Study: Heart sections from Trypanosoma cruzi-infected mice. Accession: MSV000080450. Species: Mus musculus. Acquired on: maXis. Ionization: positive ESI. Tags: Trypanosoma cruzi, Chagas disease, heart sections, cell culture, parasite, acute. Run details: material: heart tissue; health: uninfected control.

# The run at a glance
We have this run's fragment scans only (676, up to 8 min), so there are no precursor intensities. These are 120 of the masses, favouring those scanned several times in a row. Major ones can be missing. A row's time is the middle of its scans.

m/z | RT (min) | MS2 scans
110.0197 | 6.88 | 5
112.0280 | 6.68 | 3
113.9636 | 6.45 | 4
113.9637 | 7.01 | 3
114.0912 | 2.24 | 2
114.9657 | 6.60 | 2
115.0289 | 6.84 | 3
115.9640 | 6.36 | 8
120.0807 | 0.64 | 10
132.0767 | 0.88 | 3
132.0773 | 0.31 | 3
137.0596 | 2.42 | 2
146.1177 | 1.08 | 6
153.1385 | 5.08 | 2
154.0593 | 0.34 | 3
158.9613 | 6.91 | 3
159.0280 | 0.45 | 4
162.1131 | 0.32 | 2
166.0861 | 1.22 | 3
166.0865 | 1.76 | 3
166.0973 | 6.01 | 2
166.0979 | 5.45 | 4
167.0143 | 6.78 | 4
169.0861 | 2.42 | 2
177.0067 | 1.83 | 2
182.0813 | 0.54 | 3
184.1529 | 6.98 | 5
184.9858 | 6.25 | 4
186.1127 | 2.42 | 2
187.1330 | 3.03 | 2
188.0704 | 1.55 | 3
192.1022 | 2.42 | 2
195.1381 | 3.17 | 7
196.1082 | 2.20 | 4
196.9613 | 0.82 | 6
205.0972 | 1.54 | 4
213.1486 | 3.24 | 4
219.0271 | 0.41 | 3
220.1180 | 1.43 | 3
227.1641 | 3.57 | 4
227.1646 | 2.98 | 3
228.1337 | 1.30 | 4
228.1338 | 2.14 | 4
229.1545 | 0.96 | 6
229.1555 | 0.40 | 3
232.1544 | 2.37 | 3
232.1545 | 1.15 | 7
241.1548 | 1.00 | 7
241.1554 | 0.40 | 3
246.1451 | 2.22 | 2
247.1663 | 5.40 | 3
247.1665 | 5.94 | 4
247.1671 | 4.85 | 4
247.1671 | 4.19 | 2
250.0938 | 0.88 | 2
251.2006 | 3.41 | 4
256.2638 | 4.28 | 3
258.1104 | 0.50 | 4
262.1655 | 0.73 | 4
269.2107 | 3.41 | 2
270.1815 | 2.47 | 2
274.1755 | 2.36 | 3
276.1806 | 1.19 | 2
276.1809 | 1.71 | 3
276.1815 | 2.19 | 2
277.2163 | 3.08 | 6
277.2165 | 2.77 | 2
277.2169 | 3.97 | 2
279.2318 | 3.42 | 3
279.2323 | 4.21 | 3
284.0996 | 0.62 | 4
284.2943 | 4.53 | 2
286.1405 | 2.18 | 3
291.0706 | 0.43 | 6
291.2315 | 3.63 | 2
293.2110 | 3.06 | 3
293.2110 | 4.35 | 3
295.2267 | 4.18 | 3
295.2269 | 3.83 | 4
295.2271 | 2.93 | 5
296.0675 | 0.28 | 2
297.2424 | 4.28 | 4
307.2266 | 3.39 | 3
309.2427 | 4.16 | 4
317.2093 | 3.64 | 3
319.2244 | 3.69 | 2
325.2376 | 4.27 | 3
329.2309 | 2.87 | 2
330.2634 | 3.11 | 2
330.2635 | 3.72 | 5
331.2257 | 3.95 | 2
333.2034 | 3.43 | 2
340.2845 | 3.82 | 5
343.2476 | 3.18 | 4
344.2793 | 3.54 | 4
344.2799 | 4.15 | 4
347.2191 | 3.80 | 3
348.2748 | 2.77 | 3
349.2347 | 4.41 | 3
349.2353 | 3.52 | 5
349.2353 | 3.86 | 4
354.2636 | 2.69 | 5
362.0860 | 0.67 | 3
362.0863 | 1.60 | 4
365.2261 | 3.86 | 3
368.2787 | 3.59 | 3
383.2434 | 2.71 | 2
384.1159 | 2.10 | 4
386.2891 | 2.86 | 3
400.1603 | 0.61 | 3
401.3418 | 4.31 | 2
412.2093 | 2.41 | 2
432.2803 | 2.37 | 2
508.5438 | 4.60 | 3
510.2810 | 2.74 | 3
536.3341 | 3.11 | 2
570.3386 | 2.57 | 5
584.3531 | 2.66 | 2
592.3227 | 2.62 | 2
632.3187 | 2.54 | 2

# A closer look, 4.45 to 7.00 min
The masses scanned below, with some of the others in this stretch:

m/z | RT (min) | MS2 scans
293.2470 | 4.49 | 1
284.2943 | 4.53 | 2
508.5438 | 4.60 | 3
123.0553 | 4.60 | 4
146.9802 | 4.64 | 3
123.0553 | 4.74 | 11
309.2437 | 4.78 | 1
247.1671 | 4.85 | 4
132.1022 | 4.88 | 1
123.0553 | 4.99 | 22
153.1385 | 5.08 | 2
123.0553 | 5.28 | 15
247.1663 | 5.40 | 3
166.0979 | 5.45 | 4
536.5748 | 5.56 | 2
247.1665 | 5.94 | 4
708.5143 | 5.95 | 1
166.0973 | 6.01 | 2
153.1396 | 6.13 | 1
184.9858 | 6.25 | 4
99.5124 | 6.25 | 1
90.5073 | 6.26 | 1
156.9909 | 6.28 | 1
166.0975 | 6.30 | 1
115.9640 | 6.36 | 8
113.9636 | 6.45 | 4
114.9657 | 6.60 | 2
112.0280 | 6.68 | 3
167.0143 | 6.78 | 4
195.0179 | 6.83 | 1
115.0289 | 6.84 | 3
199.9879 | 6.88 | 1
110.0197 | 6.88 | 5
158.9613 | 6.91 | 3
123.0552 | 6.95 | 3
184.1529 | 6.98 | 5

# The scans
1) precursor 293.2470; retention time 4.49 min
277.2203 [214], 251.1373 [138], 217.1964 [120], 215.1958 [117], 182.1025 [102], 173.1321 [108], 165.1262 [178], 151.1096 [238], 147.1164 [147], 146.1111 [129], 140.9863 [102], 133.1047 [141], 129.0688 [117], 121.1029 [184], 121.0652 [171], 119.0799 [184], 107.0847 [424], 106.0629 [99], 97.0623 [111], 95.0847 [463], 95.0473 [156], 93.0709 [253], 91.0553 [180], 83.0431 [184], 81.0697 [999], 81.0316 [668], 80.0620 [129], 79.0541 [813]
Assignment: The ion is C19H33O2+. Confidence 0.95.
Assigned peaks:
- 79.0541 = C6H7+
- 81.0697 = C6H9+
- 91.0553 = C7H7+
- 93.0709 = C7H9+
- 95.0847 = C7H11+
- 107.0847 = C8H11+
- 121.0652 = C8H9O+
- 129.0688 = C10H9+
- 147.1164 = C11H15+
- 165.1262 = C11H17O+
- 217.1964 = C16H25+ loss of C3H8O2

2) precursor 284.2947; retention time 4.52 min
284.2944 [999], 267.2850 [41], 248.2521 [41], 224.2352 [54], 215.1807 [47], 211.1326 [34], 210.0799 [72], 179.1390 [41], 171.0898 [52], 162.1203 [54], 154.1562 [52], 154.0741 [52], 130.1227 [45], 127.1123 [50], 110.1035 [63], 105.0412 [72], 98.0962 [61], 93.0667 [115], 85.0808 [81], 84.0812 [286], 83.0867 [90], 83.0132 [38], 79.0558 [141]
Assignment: C18H38NO+; most likely C18H37NO as [M+H]+. No structure assigned.

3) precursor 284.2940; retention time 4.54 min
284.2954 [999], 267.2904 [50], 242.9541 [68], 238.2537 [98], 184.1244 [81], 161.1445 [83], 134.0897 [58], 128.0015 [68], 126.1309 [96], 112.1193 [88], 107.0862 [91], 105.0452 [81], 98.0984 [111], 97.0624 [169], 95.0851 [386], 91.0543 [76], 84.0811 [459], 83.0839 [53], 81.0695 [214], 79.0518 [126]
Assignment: C18H38NO+; most likely C18H37NO as [M+H]+. No structure assigned. Confidence 0.86.
Assigned peaks:
- 81.0695 = C6H9+
- 83.0839 = C6H11+
- 84.0811 = C5H10N+
- 95.0851 = C7H11+
- 107.0862 = C8H11+
- 238.2537 = C16H32N+ loss of C2H6O
- 284.2954 = C18H38NO+ precursor

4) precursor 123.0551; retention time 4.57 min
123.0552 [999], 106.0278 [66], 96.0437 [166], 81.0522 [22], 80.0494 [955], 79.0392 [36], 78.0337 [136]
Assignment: Best structure, with high confidence: Nicotinamide, NC(=O)c1cccnc1 (C6H6N2O, [M+H]+). Confidence 0.90.
Structure candidates for C6H6N2O [M+H]+, most likely first:
- 0.90 Nicotinamide, NC(=O)c1cccnc1
- 0.10 other
Assigned peaks:
- 78.0337 = C5H4N+ loss of CH3NO
- 80.0494 = C5H6N+ loss of HNCO
- 96.0437 = C5H6NO+ loss of HCN
- 106.0278 = C6H4NO+ loss of NH3
- 123.0552 = C6H7N2O+ precursor

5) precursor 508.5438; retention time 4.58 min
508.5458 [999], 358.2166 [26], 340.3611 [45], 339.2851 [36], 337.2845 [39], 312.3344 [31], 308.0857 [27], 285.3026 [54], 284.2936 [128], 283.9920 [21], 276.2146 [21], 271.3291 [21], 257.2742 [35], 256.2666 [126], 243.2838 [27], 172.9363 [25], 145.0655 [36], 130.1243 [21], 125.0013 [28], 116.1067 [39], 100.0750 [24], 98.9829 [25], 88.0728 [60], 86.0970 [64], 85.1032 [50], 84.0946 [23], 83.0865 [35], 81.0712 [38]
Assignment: Ion formula probably C34H70NO+. A better scan would help confirm this.

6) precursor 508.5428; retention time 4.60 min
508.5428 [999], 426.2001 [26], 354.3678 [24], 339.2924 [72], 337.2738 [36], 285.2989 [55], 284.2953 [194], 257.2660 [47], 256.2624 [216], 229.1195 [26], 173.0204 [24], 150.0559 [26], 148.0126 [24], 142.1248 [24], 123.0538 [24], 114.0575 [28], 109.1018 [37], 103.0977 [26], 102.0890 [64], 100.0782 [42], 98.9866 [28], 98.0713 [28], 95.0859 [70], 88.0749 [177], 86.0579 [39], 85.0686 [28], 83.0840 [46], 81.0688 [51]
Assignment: Ion formula probably C34H70NO+. A better scan would help confirm this. Confidence 0.73.
Structure candidates for C34H69NO [M+H]+, most likely first:
- 0.24 N-octadecylhexadecanamide, CCCCCCCCCCCCCCCCCCNC(=O)CCCCCCCCCCCCCCC
- 0.08 N-hexadecyloctadecanamide, CCCCCCCCCCCCCCCCCC(=O)NCCCCCCCCCCCCCCCC
- 0.68 other
Assigned peaks:
- 81.0688 = C6H9+
- 83.0840 = C6H11+
- 88.0749 = C4H10NO+
- 95.0859 = C7H11+
- 109.1018 = C8H13+
- 256.2624 = C16H34NO+
- 284.2953 = C18H38NO+
- 508.5428 = C34H70NO+ precursor

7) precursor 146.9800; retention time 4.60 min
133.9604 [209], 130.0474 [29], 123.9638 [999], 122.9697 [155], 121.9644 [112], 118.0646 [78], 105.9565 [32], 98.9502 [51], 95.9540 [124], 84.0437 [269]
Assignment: Likely inorganic or metal-containing ion. Confidence 0.80.

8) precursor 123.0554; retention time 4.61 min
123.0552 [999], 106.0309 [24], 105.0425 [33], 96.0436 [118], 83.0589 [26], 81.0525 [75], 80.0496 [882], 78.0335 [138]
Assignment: Best structure, with high confidence: Nicotinamide, NC(=O)c1cccnc1 (C6H6N2O, [M+H]+). Confidence 0.90.
Structure candidates for C6H6N2O [M+H]+, most likely first:
- 0.90 Nicotinamide, NC(=O)c1cccnc1
- 0.10 other
Assigned peaks:
- 78.0335 = C5H4N+ loss of CH3NO
- 80.0496 = C5H6N+ loss of HNCO
- 96.0436 = C5H6NO+ loss of HCN
- 123.0552 = C6H7N2O+ precursor

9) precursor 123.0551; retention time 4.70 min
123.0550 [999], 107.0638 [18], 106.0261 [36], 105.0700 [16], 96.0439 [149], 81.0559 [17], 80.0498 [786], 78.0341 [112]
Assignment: Best structure, with high confidence: Nicotinamide, NC(=O)c1cccnc1 (C6H6N2O, [M+H]+). Confidence 0.90.
Structure candidates for C6H6N2O [M+H]+, most likely first:
- 0.90 Nicotinamide, NC(=O)c1cccnc1
- 0.10 other
Assigned peaks:
- 78.0341 = C5H4N+ loss of CH3NO
- 80.0498 = C5H6N+ loss of HNCO
- 96.0439 = C5H6NO+ loss of HCN
- 123.0550 = C6H7N2O+ precursor

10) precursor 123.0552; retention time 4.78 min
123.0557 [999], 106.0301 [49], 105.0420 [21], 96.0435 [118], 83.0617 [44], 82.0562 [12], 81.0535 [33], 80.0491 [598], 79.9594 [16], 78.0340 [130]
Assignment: Best structure, with high confidence: Nicotinamide, NC(=O)c1cccnc1 (C6H6N2O, [M+H]+). Confidence 0.90.
Structure candidates for C6H6N2O [M+H]+, most likely first:
- 0.90 Nicotinamide, NC(=O)c1cccnc1
- 0.10 other
Assigned peaks:
- 78.0340 = C5H4N+ loss of CH3NO
- 80.0491 = C5H6N+ loss of HNCO
- 96.0435 = C5H6NO+ loss of HCN
- 106.0301 = C6H4NO+ loss of NH3
- 123.0557 = C6H7N2O+ precursor

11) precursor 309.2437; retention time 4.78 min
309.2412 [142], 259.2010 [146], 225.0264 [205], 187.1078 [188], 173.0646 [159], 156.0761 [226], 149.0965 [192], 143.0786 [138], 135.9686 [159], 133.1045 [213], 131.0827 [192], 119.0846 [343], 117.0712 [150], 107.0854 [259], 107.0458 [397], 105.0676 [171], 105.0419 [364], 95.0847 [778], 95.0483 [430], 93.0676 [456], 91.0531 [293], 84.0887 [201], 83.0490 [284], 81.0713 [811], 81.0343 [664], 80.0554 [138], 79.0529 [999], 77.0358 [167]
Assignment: Ion formula probably C19H33O3+. Confidence 0.89.
Assigned peaks:
- 79.0529 = C6H7+
- 81.0343 = C5H5O+
- 81.0713 = C6H9+
- 83.0490 = C5H7O+
- 91.0531 = C7H7+
- 95.0483 = C6H7O+
- 95.0847 = C7H11+
- 107.0854 = C8H11+
- 117.0712 = C9H9+
- 119.0846 = C9H11+
- 149.0965 = C10H13O+
- 309.2412 = C19H33O3+ precursor

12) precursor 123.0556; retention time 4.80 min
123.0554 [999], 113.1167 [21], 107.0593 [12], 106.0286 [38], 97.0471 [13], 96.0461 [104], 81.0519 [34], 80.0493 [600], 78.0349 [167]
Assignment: Best structure, with high confidence: Nicotinamide, NC(=O)c1cccnc1 (C6H6N2O, [M+H]+). Confidence 0.90.
Structure candidates for C6H6N2O [M+H]+, most likely first:
- 0.90 Nicotinamide, NC(=O)c1cccnc1
- 0.10 other
Assigned peaks:
- 78.0349 = C5H4N+ loss of CH3NO
- 80.0493 = C5H6N+ loss of HNCO
- 106.0286 = C6H4NO+ loss of NH3
- 123.0554 = C6H7N2O+ precursor

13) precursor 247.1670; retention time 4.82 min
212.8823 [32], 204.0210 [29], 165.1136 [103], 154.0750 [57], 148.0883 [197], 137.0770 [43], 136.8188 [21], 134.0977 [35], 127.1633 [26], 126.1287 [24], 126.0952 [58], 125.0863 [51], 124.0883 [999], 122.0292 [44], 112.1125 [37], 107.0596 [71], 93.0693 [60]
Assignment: Ion formula probably C12H19N6+. Confidence 0.74.
Assigned peaks:
- 93.0693 = C7H9+
- 107.0596 = C6H7N2+
- 124.0883 = C6H10N3+
- 148.0883 = C8H10N3+ loss of C4H9N3
- 165.1136 = C8H13N4+ loss of C4H6N2

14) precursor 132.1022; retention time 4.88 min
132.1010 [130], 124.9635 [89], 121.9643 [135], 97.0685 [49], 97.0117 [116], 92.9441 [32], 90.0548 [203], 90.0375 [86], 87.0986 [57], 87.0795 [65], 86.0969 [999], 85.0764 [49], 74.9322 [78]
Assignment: C6H14NO2+; most likely C6H13NO2 as [M+H]+. No structure assigned. Confidence 0.94. Likely class: Carboxylic acids and derivatives.
Structure candidates for C6H13NO2 [M+H]+, most likely first:
- 0.17 Leucine, CC(C)CC(N)C(=O)O
- 0.05 Isoleucine, CCC(C)C(N)C(=O)O
- 0.04 3-aminopentan-3-yl formate, CCC(N)(CC)OC=O
- 0.74 other
Assigned peaks:
- 86.0969 = C5H12N+ loss of CH2O2
- 87.0795 = C5H11O+ loss of CH3NO
- 90.0548 = C3H8NO2+ loss of C3H6
- 132.1010 = C6H14NO2+ precursor

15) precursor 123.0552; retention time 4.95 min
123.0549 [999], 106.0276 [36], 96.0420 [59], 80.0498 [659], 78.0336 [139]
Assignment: Best structure, with high confidence: Nicotinamide, NC(=O)c1cccnc1 (C6H6N2O, [M+H]+). Confidence 0.90.
Structure candidates for C6H6N2O [M+H]+, most likely first:
- 0.90 Nicotinamide, NC(=O)c1cccnc1
- 0.10 other
Assigned peaks:
- 78.0336 = C5H4N+ loss of CH3NO
- 80.0498 = C5H6N+ loss of HNCO
- 106.0276 = C6H4NO+ loss of NH3
- 123.0549 = C6H7N2O+ precursor

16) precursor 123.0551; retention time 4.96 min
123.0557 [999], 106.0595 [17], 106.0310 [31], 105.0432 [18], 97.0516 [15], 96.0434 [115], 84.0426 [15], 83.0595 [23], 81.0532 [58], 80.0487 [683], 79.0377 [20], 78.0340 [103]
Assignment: Best structure, with high confidence: Nicotinamide, NC(=O)c1cccnc1 (C6H6N2O, [M+H]+). Confidence 0.90. Likely class: Pyridines and derivatives.
Structure candidates for C6H6N2O [M+H]+, most likely first:
- 0.90 Nicotinamide, NC(=O)c1cccnc1
- 0.10 other
Assigned peaks:
- 78.0340 = C5H4N+ loss of CH3NO
- 80.0487 = C5H6N+ loss of HNCO
- 96.0434 = C5H6NO+ loss of HCN
- 123.0557 = C6H7N2O+ precursor

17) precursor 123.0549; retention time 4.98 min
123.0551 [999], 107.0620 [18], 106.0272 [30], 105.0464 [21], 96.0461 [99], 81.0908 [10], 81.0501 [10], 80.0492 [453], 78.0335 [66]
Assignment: Best structure, with high confidence: Nicotinamide, NC(=O)c1cccnc1 (C6H6N2O, [M+H]+). Confidence 0.90. Likely class: Pyridines and derivatives.
Structure candidates for C6H6N2O [M+H]+, most likely first:
- 0.90 Nicotinamide, NC(=O)c1cccnc1
- 0.10 other
Assigned peaks:
- 78.0335 = C5H4N+ loss of CH3NO
- 80.0492 = C5H6N+ loss of HNCO
- 106.0272 = C6H4NO+ loss of NH3
- 123.0551 = C6H7N2O+ precursor

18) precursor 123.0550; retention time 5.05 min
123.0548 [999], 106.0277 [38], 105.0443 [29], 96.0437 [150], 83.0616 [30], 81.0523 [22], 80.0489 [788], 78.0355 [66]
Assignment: [M+H]+ of C6H6N2O, probably Nicotinamide, NC(=O)c1cccnc1. Confidence 0.90. Likely class: Pyridines and derivatives.
Structure candidates for C6H6N2O [M+H]+, most likely first:
- 0.90 Nicotinamide, NC(=O)c1cccnc1
- 0.10 other
Assigned peaks:
- 80.0489 = C5H6N+ loss of HNCO
- 96.0437 = C5H6NO+ loss of HCN
- 106.0277 = C6H4NO+ loss of NH3
- 123.0548 = C6H7N2O+ precursor

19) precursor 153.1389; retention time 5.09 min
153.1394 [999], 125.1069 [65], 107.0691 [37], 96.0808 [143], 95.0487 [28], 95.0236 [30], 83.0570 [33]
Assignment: The ion is C9H17N2+. Confidence 0.98. Likely class: Azepanes. A better scan would help confirm this.
Assigned peaks:
- 96.0808 = C6H10N+ loss of C3H7N
- 125.1069 = C7H13N2+ loss of C2H4
- 153.1394 = C9H17N2+ precursor

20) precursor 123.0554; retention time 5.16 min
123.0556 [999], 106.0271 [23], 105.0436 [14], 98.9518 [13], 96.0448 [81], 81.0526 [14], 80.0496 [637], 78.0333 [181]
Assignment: Best structure, with high confidence: Nicotinamide, NC(=O)c1cccnc1 (C6H6N2O, [M+H]+). Confidence 0.90.
Structure candidates for C6H6N2O [M+H]+, most likely first:
- 0.90 Nicotinamide, NC(=O)c1cccnc1
- 0.10 other
Assigned peaks:
- 78.0333 = C5H4N+ loss of CH3NO
- 80.0496 = C5H6N+ loss of HNCO
- 96.0448 = C5H6NO+ loss of HCN
- 123.0556 = C6H7N2O+ precursor

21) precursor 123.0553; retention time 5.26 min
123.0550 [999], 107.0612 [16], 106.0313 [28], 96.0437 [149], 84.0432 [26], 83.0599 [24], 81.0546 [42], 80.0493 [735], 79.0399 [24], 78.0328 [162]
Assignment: Best structure, with high confidence: Nicotinamide, NC(=O)c1cccnc1 (C6H6N2O, [M+H]+). Confidence 0.90. Likely class: Pyridines and derivatives.
Structure candidates for C6H6N2O [M+H]+, most likely first:
- 0.90 Nicotinamide, NC(=O)c1cccnc1
- 0.10 other
Assigned peaks:
- 78.0328 = C5H4N+ loss of CH3NO
- 80.0493 = C5H6N+ loss of HNCO
- 96.0437 = C5H6NO+ loss of HCN
- 123.0550 = C6H7N2O+ precursor

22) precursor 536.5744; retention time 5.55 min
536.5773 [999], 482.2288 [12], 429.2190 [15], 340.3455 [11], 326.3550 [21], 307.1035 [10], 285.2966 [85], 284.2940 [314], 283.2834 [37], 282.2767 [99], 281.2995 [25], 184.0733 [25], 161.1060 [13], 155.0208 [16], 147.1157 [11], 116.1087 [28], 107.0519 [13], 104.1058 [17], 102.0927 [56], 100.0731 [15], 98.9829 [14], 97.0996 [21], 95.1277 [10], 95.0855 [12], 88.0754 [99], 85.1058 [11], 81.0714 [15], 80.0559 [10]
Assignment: C36H74NO+; most likely C36H73NO as [M+H]+. No structure assigned. Confidence 0.94.
Structure candidates for C36H73NO [M+H]+, most likely first:
- 0.51 N-octadecyloctadecanamide, CCCCCCCCCCCCCCCCCCNC(=O)CCCCCCCCCCCCCCCCC
- 0.03 CCCCCCCCCCCCCCCCCCNC(=O)CCCCCCCCCCCCCCC(C)C (in silico)
- 0.46 other
Assigned peaks:
- 81.0714 = C6H9+
- 88.0754 = C4H10NO+
- 97.0996 = C7H13+
- 102.0927 = C5H12NO+
- 104.1058 = C5H14NO+
- 282.2767 = C18H36NO+
- 284.2940 = C18H38NO+
- 536.5773 = C36H74NO+ precursor

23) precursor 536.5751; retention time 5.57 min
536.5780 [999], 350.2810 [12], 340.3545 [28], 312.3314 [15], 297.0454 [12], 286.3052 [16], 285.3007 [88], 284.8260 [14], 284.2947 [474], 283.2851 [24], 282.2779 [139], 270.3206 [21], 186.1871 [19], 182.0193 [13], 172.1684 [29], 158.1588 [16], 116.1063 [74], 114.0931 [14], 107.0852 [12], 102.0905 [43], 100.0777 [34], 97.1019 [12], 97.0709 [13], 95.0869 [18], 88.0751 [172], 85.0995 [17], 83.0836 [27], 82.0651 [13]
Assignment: C36H74NO+; most likely C36H73NO as [M+H]+. No structure assigned. Confidence 0.95. Likely class: Fatty Acyls.
Structure candidates for C36H73NO [M+H]+, most likely first:
- 0.51 N-octadecyloctadecanamide, CCCCCCCCCCCCCCCCCCNC(=O)CCCCCCCCCCCCCCCCC
- 0.03 CCCCCCCCCCCCCCCCCCNC(=O)CCCCCCCCCCCCCCC(C)C (in silico)
- 0.46 other
Assigned peaks:
- 88.0751 = C4H10NO+
- 102.0905 = C5H12NO+
- 116.1063 = C6H14NO+
- 172.1684 = C10H22NO+
- 282.2779 = C18H36NO+
- 284.2947 = C18H38NO+
- 340.3545 = C22H46NO+
- 536.5780 = C36H74NO+ precursor

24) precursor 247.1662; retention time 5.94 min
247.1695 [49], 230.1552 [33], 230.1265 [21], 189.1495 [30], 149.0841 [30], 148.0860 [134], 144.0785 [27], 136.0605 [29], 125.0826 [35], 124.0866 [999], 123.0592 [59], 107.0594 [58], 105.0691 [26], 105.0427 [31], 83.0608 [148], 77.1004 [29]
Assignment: Ion formula probably C12H19N6+. Confidence 0.74.
Assigned peaks:
- 83.0608 = C4H7N2+
- 107.0594 = C6H7N2+
- 124.0866 = C6H10N3+
- 148.0860 = C8H10N3+ loss of C4H9N3

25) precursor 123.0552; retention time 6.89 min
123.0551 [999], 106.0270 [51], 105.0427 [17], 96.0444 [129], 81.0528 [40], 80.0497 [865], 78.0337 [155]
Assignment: The ion is C6H7N2O+. Confidence 1.00. Likely class: Pyridines and derivatives.
Assigned peaks:
- 78.0337 = C5H4N+ loss of CH3NO
- 80.0497 = C5H6N+ loss of HNCO
- 96.0444 = C5H6NO+ loss of HCN
- 123.0551 = C6H7N2O+ precursor

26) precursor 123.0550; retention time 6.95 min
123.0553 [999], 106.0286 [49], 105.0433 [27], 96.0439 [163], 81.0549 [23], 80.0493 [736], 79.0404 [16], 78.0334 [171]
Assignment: The ion is C6H7N2O+. Confidence 1.00. Likely class: Pyridines and derivatives.
Assigned peaks:
- 78.0334 = C5H4N+ loss of CH3NO
- 80.0493 = C5H6N+ loss of HNCO
- 96.0439 = C5H6NO+ loss of HCN
- 106.0286 = C6H4NO+ loss of NH3
- 123.0553 = C6H7N2O+ precursor

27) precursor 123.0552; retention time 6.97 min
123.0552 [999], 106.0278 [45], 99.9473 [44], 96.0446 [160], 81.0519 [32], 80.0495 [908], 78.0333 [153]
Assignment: The ion is C6H7N2O+. Confidence 1.00.
Assigned peaks:
- 78.0333 = C5H4N+ loss of CH3NO
- 80.0495 = C5H6N+ loss of HNCO
- 96.0446 = C5H6NO+ loss of HCN
- 106.0278 = C6H4NO+ loss of NH3
- 123.0552 = C6H7N2O+ precursor

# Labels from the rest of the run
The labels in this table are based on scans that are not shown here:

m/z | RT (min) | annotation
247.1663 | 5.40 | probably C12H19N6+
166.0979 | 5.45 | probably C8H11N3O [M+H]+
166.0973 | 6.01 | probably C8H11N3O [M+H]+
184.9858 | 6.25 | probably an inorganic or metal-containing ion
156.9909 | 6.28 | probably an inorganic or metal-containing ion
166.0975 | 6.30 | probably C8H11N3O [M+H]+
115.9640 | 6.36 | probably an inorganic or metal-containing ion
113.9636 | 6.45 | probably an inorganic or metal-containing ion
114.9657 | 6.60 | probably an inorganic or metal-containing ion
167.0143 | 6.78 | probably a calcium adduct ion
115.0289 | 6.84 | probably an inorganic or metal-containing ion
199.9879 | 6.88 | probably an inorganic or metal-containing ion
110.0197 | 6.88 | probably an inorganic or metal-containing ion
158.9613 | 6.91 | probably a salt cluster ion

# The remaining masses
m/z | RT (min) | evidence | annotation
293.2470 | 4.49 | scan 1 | C19H33O2+
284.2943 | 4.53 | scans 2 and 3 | probably C18H37NO [M+H]+
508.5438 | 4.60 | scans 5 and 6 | tentatively C34H70NO+
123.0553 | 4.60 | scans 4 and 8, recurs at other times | Nicotinamide, C6H6N2O [M+H]+ (perhaps background, or a peak's tail)
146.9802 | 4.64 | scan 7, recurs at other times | probably an inorganic or metal-containing ion (perhaps background, or a peak's tail)
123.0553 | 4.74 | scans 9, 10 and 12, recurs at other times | Nicotinamide, C6H6N2O [M+H]+ (perhaps background, or a peak's tail)
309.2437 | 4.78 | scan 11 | tentatively C19H33O3+
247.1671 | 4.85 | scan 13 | tentatively C12H19N6+
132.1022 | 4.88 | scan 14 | probably C6H13NO2 [M+H]+
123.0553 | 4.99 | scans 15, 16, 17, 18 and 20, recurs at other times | Nicotinamide, C6H6N2O [M+H]+ (perhaps background, or a peak's tail)
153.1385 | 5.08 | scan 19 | probably C9H17N2+
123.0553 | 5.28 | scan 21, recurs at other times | Nicotinamide, C6H6N2O [M+H]+ (perhaps background, or a peak's tail)
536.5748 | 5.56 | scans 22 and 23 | probably C36H73NO [M+H]+
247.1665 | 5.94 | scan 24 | tentatively C12H19N6+
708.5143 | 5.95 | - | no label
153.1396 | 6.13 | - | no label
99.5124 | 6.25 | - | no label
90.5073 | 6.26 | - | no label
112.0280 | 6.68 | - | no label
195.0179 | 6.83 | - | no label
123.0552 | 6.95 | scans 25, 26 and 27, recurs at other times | C6H7N2O+ (perhaps background, or a peak's tail)
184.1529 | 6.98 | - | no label